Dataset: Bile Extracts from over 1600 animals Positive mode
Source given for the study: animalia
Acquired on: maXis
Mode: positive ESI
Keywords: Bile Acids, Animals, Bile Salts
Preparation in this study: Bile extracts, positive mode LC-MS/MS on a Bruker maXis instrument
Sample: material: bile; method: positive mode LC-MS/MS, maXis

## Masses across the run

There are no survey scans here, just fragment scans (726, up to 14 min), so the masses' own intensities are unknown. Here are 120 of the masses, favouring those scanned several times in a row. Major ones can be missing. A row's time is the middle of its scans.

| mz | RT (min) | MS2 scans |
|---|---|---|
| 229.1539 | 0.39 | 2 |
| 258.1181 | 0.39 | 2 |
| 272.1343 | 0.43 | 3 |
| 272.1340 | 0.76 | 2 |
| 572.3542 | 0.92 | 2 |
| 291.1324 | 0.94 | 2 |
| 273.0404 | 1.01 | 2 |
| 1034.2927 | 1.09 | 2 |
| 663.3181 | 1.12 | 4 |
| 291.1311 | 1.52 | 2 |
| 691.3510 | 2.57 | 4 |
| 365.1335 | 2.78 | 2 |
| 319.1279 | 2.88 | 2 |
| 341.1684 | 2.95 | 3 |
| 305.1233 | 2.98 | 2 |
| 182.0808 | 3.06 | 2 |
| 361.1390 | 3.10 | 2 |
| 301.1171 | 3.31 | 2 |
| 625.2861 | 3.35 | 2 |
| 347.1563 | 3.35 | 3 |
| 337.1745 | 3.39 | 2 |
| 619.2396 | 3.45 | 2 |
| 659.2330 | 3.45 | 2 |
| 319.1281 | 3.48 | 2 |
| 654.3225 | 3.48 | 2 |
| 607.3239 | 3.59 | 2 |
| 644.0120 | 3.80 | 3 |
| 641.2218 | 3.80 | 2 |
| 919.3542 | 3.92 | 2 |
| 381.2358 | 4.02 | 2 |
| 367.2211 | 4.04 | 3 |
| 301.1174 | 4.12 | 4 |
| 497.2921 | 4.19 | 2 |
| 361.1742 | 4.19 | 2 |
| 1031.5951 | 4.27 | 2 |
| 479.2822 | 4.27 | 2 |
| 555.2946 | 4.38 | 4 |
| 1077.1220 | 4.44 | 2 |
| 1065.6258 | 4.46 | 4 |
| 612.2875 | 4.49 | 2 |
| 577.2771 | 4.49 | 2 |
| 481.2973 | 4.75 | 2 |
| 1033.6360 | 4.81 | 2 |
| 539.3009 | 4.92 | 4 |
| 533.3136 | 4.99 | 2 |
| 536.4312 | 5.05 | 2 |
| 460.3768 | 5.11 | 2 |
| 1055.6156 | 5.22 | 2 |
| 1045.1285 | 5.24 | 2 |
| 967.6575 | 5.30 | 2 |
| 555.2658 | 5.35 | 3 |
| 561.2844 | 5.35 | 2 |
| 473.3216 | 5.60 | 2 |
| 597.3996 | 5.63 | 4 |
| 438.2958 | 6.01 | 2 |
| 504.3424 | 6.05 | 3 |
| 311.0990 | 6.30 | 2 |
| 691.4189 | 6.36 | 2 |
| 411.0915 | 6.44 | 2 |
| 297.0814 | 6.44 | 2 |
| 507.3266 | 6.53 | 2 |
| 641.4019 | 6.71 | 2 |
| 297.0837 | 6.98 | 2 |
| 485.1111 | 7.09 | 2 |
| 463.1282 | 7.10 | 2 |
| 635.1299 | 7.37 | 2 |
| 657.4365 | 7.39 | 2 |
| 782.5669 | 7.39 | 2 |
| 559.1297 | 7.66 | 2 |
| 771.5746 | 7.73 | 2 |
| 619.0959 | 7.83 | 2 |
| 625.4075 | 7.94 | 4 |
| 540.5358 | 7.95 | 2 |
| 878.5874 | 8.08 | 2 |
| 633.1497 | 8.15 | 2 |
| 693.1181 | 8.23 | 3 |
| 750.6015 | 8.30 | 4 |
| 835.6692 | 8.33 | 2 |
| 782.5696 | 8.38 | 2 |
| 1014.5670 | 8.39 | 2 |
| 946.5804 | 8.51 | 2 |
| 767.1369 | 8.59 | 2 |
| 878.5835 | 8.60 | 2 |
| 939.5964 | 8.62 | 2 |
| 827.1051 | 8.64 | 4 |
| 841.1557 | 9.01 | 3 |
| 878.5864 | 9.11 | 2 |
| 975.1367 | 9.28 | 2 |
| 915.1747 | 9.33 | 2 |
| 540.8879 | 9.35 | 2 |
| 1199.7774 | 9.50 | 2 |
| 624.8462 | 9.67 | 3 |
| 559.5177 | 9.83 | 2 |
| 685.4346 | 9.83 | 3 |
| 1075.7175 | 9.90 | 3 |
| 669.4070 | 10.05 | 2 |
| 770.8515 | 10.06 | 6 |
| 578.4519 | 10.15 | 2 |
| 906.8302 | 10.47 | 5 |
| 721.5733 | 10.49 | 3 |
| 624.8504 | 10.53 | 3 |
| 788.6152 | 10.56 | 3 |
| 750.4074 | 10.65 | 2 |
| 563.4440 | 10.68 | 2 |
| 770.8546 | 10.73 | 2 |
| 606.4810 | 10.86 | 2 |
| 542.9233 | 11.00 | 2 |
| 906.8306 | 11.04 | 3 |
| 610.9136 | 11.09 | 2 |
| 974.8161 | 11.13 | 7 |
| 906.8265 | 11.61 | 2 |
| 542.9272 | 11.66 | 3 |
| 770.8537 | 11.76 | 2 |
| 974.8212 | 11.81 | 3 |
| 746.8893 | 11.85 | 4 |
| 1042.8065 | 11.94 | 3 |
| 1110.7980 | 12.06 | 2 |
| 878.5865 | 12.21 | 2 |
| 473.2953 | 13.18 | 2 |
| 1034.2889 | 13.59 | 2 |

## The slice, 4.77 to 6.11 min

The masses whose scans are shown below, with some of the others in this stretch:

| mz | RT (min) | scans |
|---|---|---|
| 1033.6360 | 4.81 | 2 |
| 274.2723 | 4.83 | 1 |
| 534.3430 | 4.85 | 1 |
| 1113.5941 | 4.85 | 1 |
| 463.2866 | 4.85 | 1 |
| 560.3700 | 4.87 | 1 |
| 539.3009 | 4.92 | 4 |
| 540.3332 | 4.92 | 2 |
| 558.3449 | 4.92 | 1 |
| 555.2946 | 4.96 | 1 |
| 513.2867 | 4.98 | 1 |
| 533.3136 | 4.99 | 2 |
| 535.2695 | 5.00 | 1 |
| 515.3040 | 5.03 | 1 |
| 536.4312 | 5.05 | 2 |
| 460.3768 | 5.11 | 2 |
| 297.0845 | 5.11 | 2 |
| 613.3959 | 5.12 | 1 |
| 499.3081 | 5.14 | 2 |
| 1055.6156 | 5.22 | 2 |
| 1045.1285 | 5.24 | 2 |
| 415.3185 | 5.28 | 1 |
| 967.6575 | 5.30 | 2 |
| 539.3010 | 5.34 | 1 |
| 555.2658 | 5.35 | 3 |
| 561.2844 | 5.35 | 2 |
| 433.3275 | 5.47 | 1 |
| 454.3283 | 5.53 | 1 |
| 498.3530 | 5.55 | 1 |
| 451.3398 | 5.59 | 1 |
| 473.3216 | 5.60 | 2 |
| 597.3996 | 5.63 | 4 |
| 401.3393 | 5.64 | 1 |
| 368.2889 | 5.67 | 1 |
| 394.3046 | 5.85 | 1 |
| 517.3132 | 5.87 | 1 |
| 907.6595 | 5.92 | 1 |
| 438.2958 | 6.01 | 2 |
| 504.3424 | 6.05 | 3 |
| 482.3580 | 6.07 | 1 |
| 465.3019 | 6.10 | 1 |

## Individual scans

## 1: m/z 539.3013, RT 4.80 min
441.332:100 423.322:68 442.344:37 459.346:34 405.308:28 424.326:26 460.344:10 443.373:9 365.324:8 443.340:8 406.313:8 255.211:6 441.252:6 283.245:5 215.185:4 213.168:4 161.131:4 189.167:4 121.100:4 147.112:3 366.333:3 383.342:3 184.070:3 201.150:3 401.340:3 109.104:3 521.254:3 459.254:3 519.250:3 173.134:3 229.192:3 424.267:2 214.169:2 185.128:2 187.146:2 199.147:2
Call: Ion C27H48NaO7S+, likely [M+Na]+ of C27H48O7S; structure open. Confidence 0.92. Class: Steroids and steroid derivatives.
Chance of each structure for C27H48O7S [M+Na]+:
- 0.07 CC(C)C(CCC(C)C1CC(O)C2C3CC(O)C4CC(O)CCC4(C)C3CCC12C)OS(=O)(=O)O
- 0.03 CC(C)C(CCC(C)C1CCC2C3C(O)CC4CC(O)CCC4(C)C3CC(O)C12C)OS(=O)(=O)O (in silico)
- 0.90 not listed
Peaks:
- 459.346: C27H48NaO4+
- 441.332: C27H46NaO3+
- 365.324: C24H45S+
- 283.245: C18H35S+
- 255.211: C19H27+

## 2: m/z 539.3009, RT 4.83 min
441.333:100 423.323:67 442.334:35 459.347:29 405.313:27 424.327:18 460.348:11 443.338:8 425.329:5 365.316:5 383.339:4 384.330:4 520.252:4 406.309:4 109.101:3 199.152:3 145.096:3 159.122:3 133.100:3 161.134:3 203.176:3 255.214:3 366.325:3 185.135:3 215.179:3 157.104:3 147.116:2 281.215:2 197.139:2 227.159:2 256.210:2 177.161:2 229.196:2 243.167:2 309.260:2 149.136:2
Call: Ion C27H48NaO7S+, likely [M+Na]+ of C27H48O7S; structure open. Confidence 0.94. Class: Steroids and steroid derivatives.
Chance of each structure for C27H48O7S [M+Na]+:
- 0.07 CC(C)C(CCC(C)C1CC(O)C2C3CC(O)C4CC(O)CCC4(C)C3CCC12C)OS(=O)(=O)O
- 0.03 CC(C)C(CCC(C)C1CCC2C3C(O)CC4CC(O)CCC4(C)C3CC(O)C12C)OS(=O)(=O)O (in silico)
- 0.90 not listed
Peaks:
- 459.347: C27H48NaO4+
- 441.333: C27H46NaO3+
- 423.323: C24H48NaO2S+
- 405.313: C24H46NaOS+

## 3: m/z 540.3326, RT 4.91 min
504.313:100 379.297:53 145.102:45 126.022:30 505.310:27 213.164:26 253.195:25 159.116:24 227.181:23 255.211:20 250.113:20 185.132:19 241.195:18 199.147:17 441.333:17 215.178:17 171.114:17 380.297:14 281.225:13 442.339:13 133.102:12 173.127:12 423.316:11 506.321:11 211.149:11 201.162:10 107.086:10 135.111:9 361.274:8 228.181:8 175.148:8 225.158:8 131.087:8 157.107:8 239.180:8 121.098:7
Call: Ion formula C29H50NO6S+; adduct and structure open. Confidence 0.99. Class: Steroids and steroid derivatives.
Chance of each structure for C29H51NO7S [M+H-H2O]+:
- 0.26 CC(CCCC(C)C1CCC2C3C(O)CC4CC(O)CCC4(C)C3CC(O)C12C)C(=O)NCCS(=O)(=O)O
- 0.74 not listed
Peaks:
- 504.313: C29H46NO4S+
- 441.333: C29H45O3+
- 379.297: C27H39O+
- 281.225: C21H29+
- 255.211: C19H27+
- 253.195: C19H25+
- 241.195: C18H25+
- 239.180: C18H23+
- 227.181: C14H27S+
- 215.178: C16H23+
- 213.164: C16H21+
- 211.149: C16H19+
- 201.162: C15H21+
- 199.147: C15H19+
- 185.132: C14H17+
- 175.148: C13H19+
- 159.116: C12H15+
- 145.102: C11H13+
- 133.102: C10H13+
- 126.022: C2H8NO3S+
- 107.086: C8H11+

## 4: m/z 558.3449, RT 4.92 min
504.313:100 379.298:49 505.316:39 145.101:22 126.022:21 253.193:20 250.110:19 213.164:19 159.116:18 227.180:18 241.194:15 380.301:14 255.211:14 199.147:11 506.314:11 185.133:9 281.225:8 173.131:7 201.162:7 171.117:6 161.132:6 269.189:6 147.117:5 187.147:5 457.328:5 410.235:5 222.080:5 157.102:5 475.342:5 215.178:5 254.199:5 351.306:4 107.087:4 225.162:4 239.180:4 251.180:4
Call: Level 3: related to the [M+H]+ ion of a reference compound, CC(CCC(=O)NCCS(=O)(=O)O)C1C(O)CC2C3C(O)CC4CC(O)CCC4(C)C3CCC21C, with +C3H6 (+42.0470 Da). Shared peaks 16, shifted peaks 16. Formula C29H51NO7S, [M+H]+. Treat the relationship as a lead only.
Peaks:
- 506.314: C25H48NO7S+
- 504.313: C29H46NO4S+
- 379.298: C27H39O+
- 281.225: C21H29+
- 269.189: C19H25O+
- 255.211: C19H27+
- 253.193: C19H25+
- 251.180: C19H23+
- 250.110: C10H20NO4S+
- 241.194: C18H25+
- 239.180: C18H23+
- 227.180: C17H23+
- 225.162: C17H21+
- 222.080: C8H16NO4S+
- 215.178: C16H23+
- 213.164: C16H21+
- 201.162: C15H21+
- 199.147: C15H19+
- 187.147: C14H19+
- 185.133: C14H17+
- 173.131: C13H17+
- 171.117: C13H15+
- 161.132: C12H17+
- 159.116: C12H15+
- 147.117: C11H15+
- 145.101: C11H13+
- 126.022: C2H8NO3S+

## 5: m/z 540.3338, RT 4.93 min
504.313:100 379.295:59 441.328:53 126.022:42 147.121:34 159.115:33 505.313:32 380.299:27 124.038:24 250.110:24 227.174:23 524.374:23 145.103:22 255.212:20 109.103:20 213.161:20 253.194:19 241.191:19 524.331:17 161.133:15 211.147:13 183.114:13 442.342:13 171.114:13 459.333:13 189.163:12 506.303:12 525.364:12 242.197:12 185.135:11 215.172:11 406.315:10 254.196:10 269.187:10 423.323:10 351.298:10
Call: Appears at about the same time as scan 4, and the two masses fit one molecule, C29H51NO7S, as [M+H]+ there and [M+H-H2O]+ here. That would make the ion C29H50NO6S+.
Chance of each structure for C29H51NO7S [M+H-H2O]+:
- 0.26 CC(CCCC(C)C1CCC2C3C(O)CC4CC(O)CCC4(C)C3CC(O)C12C)C(=O)NCCS(=O)(=O)O
- 0.74 not listed
Peaks:
- 504.313: C29H46NO4S+
- 253.194: C19H25+
- 250.110: C10H20NO4S+
- 211.147: C16H19+
- 189.163: C14H21+
- 185.135: C11H21S+
- 161.133: C12H17+
- 159.115: C12H15+
- 147.121: C8H19S+
- 145.103: C8H17S+
- 126.022: C2H8NO3S+

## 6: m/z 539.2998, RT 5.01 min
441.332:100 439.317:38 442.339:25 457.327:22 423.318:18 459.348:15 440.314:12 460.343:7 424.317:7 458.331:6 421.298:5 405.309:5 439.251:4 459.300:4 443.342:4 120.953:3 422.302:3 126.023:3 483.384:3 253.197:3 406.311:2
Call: Ion C27H48NaO7S+, likely [M+Na]+ of C27H48O7S; structure open. Confidence 0.92. Class: Steroids and steroid derivatives.
Chance of each structure for C27H48O7S [M+Na]+:
- 0.07 CC(CO)CCCC(C)C1CCC2C3C(O)CC4C(O)C(OS(=O)(=O)O)CCC4(C)C3CCC12C
- 0.07 CC(C)C(CCC(C)C1CC(O)C2C3CC(O)C4CC(O)CCC4(C)C3CCC12C)OS(=O)(=O)O
- 0.86 not listed
Peaks:
- 457.327: C27H46NaO4+
- 441.332: C27H46NaO3+
- 421.298: C22H45O5S+

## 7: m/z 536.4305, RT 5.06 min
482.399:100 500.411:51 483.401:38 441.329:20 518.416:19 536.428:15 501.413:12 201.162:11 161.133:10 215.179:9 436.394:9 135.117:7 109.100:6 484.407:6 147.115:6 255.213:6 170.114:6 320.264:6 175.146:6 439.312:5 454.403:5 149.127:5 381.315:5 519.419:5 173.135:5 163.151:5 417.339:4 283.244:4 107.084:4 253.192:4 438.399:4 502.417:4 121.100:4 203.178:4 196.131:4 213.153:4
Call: Ion C32H58NO5+, likely [M+H]+ of C32H57NO5; structure open. Confidence 0.84.
Peaks:
- 536.428: precursor
- 518.416: C32H56NO4+
- 500.411: C32H54NO3+
- 482.399: C32H52NO2+
- 454.403: C31H52NO+
- 436.394: C31H50N+
- 215.179: C16H23+
- 201.162: C15H21+
- 161.133: C12H17+
- 135.117: C10H15+
- 107.084: C8H11+

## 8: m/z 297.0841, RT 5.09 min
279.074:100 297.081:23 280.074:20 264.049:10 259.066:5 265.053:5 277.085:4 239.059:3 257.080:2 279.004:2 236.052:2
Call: C14H11F3N2O2, [M+H]+: Flunixin or an isomer (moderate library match). Cc1c(Nc2ncccc2C(=O)O)cccc1C(F)(F)F. Belongs to Benzene and substituted derivatives.
Peaks:
- 297.081: precursor
- 279.074: C14H10F3N2O+
- 259.066: C14H9F2N2O+

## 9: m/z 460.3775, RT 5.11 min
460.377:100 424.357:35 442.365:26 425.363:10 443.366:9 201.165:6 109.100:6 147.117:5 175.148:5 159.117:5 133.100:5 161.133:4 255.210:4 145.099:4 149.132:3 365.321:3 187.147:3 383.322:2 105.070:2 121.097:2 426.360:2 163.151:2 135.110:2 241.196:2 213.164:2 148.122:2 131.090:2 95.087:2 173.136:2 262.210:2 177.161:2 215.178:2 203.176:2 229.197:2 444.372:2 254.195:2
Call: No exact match. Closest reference: Trihydroxycoprostane, CC(C)CCCC(C)C1CCC2C3C(O)CC4CC(O)CCC4(C)C3CC(O)C12C ([M+H-H2O]+ 403.3571), shifted by +57.0215 (+C2H3NO). (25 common, 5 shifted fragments) Ion formula C29H50NO3+. The link is tentative.
Peaks:
- 460.377: precursor
- 442.365: C29H48NO2+
- 424.357: C29H46NO+
- 255.210: C19H27+
- 241.196: C18H25+
- 215.178: C16H23+
- 213.164: C16H21+
- 201.165: C15H21+
- 187.147: C14H19+
- 175.148: C13H19+
- 161.133: C12H17+
- 159.117: C12H15+
- 149.132: C11H17+
- 147.117: C11H15+
- 133.100: C10H13+
- 109.100: C8H13+
- 105.070: C8H9+

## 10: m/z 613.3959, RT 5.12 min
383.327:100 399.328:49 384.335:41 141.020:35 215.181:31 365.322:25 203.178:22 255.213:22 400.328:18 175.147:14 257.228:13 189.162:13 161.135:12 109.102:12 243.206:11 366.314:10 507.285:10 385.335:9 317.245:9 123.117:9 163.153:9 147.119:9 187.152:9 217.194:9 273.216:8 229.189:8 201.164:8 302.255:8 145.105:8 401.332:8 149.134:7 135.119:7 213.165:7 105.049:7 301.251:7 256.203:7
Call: Ion C33H57O10+, likely [M+H]+ of C33H56O10; structure open. Confidence 0.93. Class: Steroids and steroid derivatives.
Peaks:
- 399.328: C27H43O2+
- 383.327: C27H43O+
- 317.245: C21H33O2+
- 301.251: C21H33O+
- 257.228: C19H29+
- 217.194: C16H25+
- 213.165: C16H21+
- 203.178: C15H23+
- 201.164: C15H21+
- 189.162: C14H21+
- 175.147: C13H19+
- 123.117: C9H15+
- 109.102: C8H13+

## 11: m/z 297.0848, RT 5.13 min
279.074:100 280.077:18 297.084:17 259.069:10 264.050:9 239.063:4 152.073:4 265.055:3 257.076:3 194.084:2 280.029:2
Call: Tentative: Flunixin (C14H11F3N2O2, [M+H]+), C(F)(F)(F)c1cccc(Nc2ncccc2C(=O)O)c1C, or a close isomer. (Benzenoids > Benzene and substituted derivatives).
Peaks:
- 297.084: precursor
- 279.074: C14H10F3N2O+
- 257.076: C13H12F3O2+
- 239.063: C11H9F2N2O2+

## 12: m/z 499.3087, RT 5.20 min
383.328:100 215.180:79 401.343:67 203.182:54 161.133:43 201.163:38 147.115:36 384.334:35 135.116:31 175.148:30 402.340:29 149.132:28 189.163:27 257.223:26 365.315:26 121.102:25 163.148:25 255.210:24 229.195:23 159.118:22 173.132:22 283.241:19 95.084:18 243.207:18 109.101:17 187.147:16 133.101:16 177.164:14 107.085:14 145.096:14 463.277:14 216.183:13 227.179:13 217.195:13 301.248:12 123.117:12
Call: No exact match. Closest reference: a known compound, CC(CCCC(C)(O)COS(=O)(=O)O)C1CCC2C3C(O)CC4CC(O)CCC4(C)C3CC(O)C12C ([M+H-2H2O]+ 497.2931), shifted by +2.0157 (+H2). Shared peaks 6, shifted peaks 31. Ion formula C27H47O6S+. Reads as two more hydrogens (a reduced form). Treat the relationship as a lead only.
Peaks:
- 401.343: C27H45O2+
- 283.241: C21H31+
- 255.210: C19H27+
- 229.195: C17H25+
- 227.179: C17H23+
- 217.195: C16H25+
- 215.180: C16H23+
- 203.182: C12H27S+
- 201.163: C15H21+
- 189.163: C14H21+
- 187.147: C14H19+
- 177.164: C13H21+
- 175.148: C13H19+
- 173.132: C13H17+
- 163.148: C12H19+
- 161.133: C12H17+
- 159.118: C12H15+
- 149.132: C11H17+
- 135.116: C10H15+
- 133.101: C10H13+
- 123.117: C9H15+
- 109.101: C8H13+
- 107.085: C8H11+

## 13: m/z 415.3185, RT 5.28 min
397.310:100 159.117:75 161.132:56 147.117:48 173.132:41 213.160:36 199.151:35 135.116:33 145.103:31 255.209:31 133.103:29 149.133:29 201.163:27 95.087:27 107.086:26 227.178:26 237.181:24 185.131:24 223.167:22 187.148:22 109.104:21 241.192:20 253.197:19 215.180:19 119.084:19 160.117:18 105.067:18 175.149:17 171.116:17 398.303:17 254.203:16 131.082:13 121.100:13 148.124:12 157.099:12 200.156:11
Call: Ion formula C27H43O3+; adduct and structure open. Confidence 1.00. Class: Steroids and steroid derivatives.
Peaks:
- 397.310: C27H41O2+
- 255.209: C19H27+
- 227.178: C17H23+
- 215.180: C16H23+
- 201.163: C15H21+
- 187.148: C14H19+
- 185.131: C14H17+
- 175.149: C13H19+
- 173.132: C13H17+
- 171.116: C13H15+
- 161.132: C12H17+
- 159.117: C12H15+
- 149.133: C11H17+
- 147.117: C11H15+
- 135.116: C10H15+
- 121.100: C9H13+
- 119.084: C9H11+
- 107.086: C8H11+
- 95.087: C7H11+

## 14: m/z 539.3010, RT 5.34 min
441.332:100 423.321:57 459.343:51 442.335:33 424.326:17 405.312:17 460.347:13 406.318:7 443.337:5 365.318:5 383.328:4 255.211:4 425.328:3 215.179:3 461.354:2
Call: Ion C27H48NaO7S+, likely [M+Na]+ of C27H48O7S; structure open. Confidence 0.97. Class: Steroids and steroid derivatives.
Chance of each structure for C27H48O7S [M+Na]+:
- 0.07 CC(C)C(CCC(C)C1CC(O)C2C3CC(O)C4CC(O)CCC4(C)C3CCC12C)OS(=O)(=O)O
- 0.03 CC(C)C(CCC(C)C1CCC2C3C(O)CC4CC(O)CCC4(C)C3CC(O)C12C)OS(=O)(=O)O (in silico)
- 0.90 not listed
Peaks:
- 459.343: C27H48NaO4+
- 441.332: C27H46NaO3+

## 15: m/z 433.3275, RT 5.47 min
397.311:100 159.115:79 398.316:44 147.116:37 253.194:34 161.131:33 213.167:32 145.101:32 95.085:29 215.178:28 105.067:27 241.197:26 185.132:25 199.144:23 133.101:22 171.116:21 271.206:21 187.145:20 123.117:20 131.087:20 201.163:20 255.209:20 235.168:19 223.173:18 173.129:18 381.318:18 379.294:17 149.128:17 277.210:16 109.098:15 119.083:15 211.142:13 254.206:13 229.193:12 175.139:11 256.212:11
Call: Ion formula C27H45O4+; adduct and structure open. Confidence 1.00. Class: Steroids and steroid derivatives.
Chance of each structure:
- 0.05 3beta,4beta-dihydroxycholest-5-en-26-oate, CC(CCCC(C)C1CCC2C3CC=C4C(O)C(O)CCC4(C)C3CCC12C)C(=O)O as [M+H]+
- 0.04 trihydroxycholestanoic acid, CC(CCCC(C)C1CCC2C3C(O)CC4CC(O)CCC4(C)C3CC(O)C12C)C(=O)O as [M+H-H2O]+
- 0.03 CC(CCCC(C)C1CC(O)C2C3C(O)CC4CC(O)CCC4(C)C3CCC12C)C(=O)O as [M+H-H2O]+
- 0.03 CC(CCCC(C)C1C(O)CC2C3C(O)CC4CC(O)CCC4(C)C3CCC21C)C(=O)O as [M+H-H2O]+
- 0.85 not listed
Peaks:
- 397.311: C27H41O2+
- 271.206: C19H27O+
- 255.209: C19H27+
- 235.168: C15H23O2+
- 229.193: C17H25+
- 215.178: C16H23+
- 201.163: C15H21+
- 185.132: C14H17+
- 171.116: C13H15+
- 161.131: C12H17+
- 147.116: C11H15+
- 145.101: C11H13+
- 133.101: C10H13+
- 123.117: C9H15+
- 95.085: C7H11+

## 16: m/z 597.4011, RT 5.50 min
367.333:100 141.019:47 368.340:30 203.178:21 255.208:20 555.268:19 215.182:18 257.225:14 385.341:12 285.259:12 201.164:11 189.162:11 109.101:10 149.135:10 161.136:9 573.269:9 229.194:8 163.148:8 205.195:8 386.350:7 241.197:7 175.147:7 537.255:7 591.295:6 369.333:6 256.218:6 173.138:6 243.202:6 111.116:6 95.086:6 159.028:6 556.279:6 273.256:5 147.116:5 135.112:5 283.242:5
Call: Ion C33H57O9+, likely [M+H]+ of C33H56O9; structure open. Confidence 0.95. Class: Steroids and steroid derivatives.
Peaks:
- 369.333: C23H45O3+
- 367.333: C27H43+
- 285.259: C21H33+
- 283.242: C21H31+
- 273.256: C20H33+
- 257.225: C19H29+
- 255.208: C19H27+
- 229.194: C17H25+
- 205.195: C15H25+
- 203.178: C15H23+
- 201.164: C15H21+
- 189.162: C14H21+
- 175.147: C13H19+
- 163.148: C12H19+
- 159.028: C6H7O5+
- 147.116: C11H15+
- 141.019: C6H5O4+
- 111.116: C8H15+
- 109.101: C8H13+
- 95.086: C7H11+

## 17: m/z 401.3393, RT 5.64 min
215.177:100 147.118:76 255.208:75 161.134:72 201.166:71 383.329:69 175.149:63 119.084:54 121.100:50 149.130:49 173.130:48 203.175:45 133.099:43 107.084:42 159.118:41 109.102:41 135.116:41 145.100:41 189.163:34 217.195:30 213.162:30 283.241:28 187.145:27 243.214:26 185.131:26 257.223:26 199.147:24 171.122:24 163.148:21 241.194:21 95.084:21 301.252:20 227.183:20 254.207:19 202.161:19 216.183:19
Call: Ion formula C27H45O2+; adduct and structure open. Confidence 0.99. Class: Steroids and steroid derivatives.
Peaks:
- 383.329: C27H43O+
- 301.252: C21H33O+
- 283.241: C21H31+
- 255.208: C19H27+
- 241.194: C18H25+
- 217.195: C16H25+
- 215.177: C16H23+
- 213.162: C16H21+
- 199.147: C15H19+
- 189.163: C14H21+
- 185.131: C14H17+
- 175.149: C13H19+
- 163.148: C12H19+
- 147.118: C11H15+
- 145.100: C11H13+
- 135.116: C10H15+
- 121.100: C9H13+
- 119.084: C9H11+
- 109.102: C8H13+
- 107.084: C8H11+

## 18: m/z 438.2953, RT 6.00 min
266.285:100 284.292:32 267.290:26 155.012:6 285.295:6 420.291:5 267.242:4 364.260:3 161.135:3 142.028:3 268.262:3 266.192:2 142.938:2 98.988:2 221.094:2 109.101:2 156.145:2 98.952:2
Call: Ion C21H45NO6P+, likely [M+H]+ of C21H44NO6P; structure open. Confidence 0.96. Class: Glycerophospholipids.
Peaks:
- 266.285: C18H36N+

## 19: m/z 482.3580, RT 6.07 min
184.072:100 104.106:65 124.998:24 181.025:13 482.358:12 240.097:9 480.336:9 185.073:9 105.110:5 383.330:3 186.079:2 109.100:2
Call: C24H52NO6P, [M+H]+: LPC O-16:0 or an isomer (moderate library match). Belongs to ether lysophosphatidylcholine.
Peaks:
- 482.358: precursor
- 240.097: C8H19NO5P+
- 184.072: C5H15NO4P+
- 181.025: C5H10O5P+
- 104.106: C5H14NO+

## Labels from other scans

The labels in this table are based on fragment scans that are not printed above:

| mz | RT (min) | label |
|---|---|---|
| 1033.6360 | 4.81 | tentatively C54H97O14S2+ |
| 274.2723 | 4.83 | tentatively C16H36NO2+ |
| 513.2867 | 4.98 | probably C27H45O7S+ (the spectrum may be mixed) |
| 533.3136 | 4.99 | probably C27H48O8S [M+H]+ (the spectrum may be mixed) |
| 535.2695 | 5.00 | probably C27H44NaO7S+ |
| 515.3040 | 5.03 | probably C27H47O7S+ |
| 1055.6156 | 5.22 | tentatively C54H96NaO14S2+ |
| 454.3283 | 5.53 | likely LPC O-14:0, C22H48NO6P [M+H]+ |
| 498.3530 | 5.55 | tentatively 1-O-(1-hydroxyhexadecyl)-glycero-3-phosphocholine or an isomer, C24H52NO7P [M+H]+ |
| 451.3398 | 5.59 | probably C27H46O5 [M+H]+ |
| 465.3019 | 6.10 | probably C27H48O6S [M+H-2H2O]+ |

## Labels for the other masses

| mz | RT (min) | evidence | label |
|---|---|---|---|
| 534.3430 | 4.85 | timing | probably [M+NH4]+ of the molecule that gives 539.3009 (C27H48O7S) |
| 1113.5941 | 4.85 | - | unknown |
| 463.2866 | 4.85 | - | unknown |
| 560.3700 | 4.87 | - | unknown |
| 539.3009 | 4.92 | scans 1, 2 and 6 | probably C27H48O7S [M+Na]+ |
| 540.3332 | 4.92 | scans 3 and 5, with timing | probably [M+H-H2O]+ of the molecule that gives 558.3449 (C29H51NO7S) |
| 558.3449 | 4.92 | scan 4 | probably C29H51NO7S [M+H]+ |
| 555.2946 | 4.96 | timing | probably [M+Na]+ of the molecule that gives 533.3136 (C27H48O8S) |
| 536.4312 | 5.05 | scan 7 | probably C32H57NO5 [M+H]+ |
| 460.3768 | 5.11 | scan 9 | C29H50NO3+ |
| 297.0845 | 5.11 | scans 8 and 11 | tentatively Flunixin or an isomer, C14H11F3N2O2 [M+H]+ |
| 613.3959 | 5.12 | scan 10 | probably C33H56O10 [M+H]+ |
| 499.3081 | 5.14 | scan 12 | C27H47O6S+ |
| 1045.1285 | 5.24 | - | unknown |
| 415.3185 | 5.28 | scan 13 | C27H43O3+ |
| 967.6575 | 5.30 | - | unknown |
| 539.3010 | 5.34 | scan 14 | probably C27H48O7S [M+Na]+ |
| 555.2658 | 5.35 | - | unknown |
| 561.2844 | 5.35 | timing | probably [M+2Na-H]+ of the molecule that gives 539.3010 (C27H48O7S) |
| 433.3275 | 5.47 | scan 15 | C27H45O4+ |
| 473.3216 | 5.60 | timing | probably [M+Na]+ of the molecule that gives 451.3398 (C27H46O5) |
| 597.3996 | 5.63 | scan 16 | probably C33H56O9 [M+H]+ |
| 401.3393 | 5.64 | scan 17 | C27H45O2+ |
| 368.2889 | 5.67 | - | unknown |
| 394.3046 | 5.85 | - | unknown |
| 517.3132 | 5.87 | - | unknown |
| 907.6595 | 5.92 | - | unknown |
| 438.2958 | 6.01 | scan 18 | probably C21H44NO6P [M+H]+ |
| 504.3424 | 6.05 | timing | probably [M+Na]+ of the molecule that gives 482.3580 (tentatively LPC O-16:0 or an isomer) |
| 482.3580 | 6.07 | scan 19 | tentatively LPC O-16:0 or an isomer, C24H52NO6P [M+H]+ |

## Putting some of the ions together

- At 4.92 min, 2 masses probably come from one molecule, C27H48O7S: 539.3009 [M+Na]+ and 534.3430 [M+NH4]+.
- At 4.92 min, 2 masses probably come from one molecule, C29H51NO7S: 558.3449 [M+H]+ and 540.3332 [M+H-H2O]+.
- At 4.99 min, 2 masses probably come from one molecule, C27H48O8S: 533.3136 [M+H]+ and 555.2946 [M+Na]+.
- At 5.34 min, 2 masses probably come from one molecule, C27H48O7S: 539.3010 [M+Na]+ and 561.2844 [M+2Na-H]+.
- At 5.59 min, 2 masses probably come from one molecule, C27H46O5: 451.3398 [M+H]+ and 473.3216 [M+Na]+.
- At 6.07 min, 2 masses probably come from one molecule, tentatively LPC O-16:0 or an isomer (C24H52NO6P): 482.3580 [M+H]+ and 504.3424 [M+Na]+.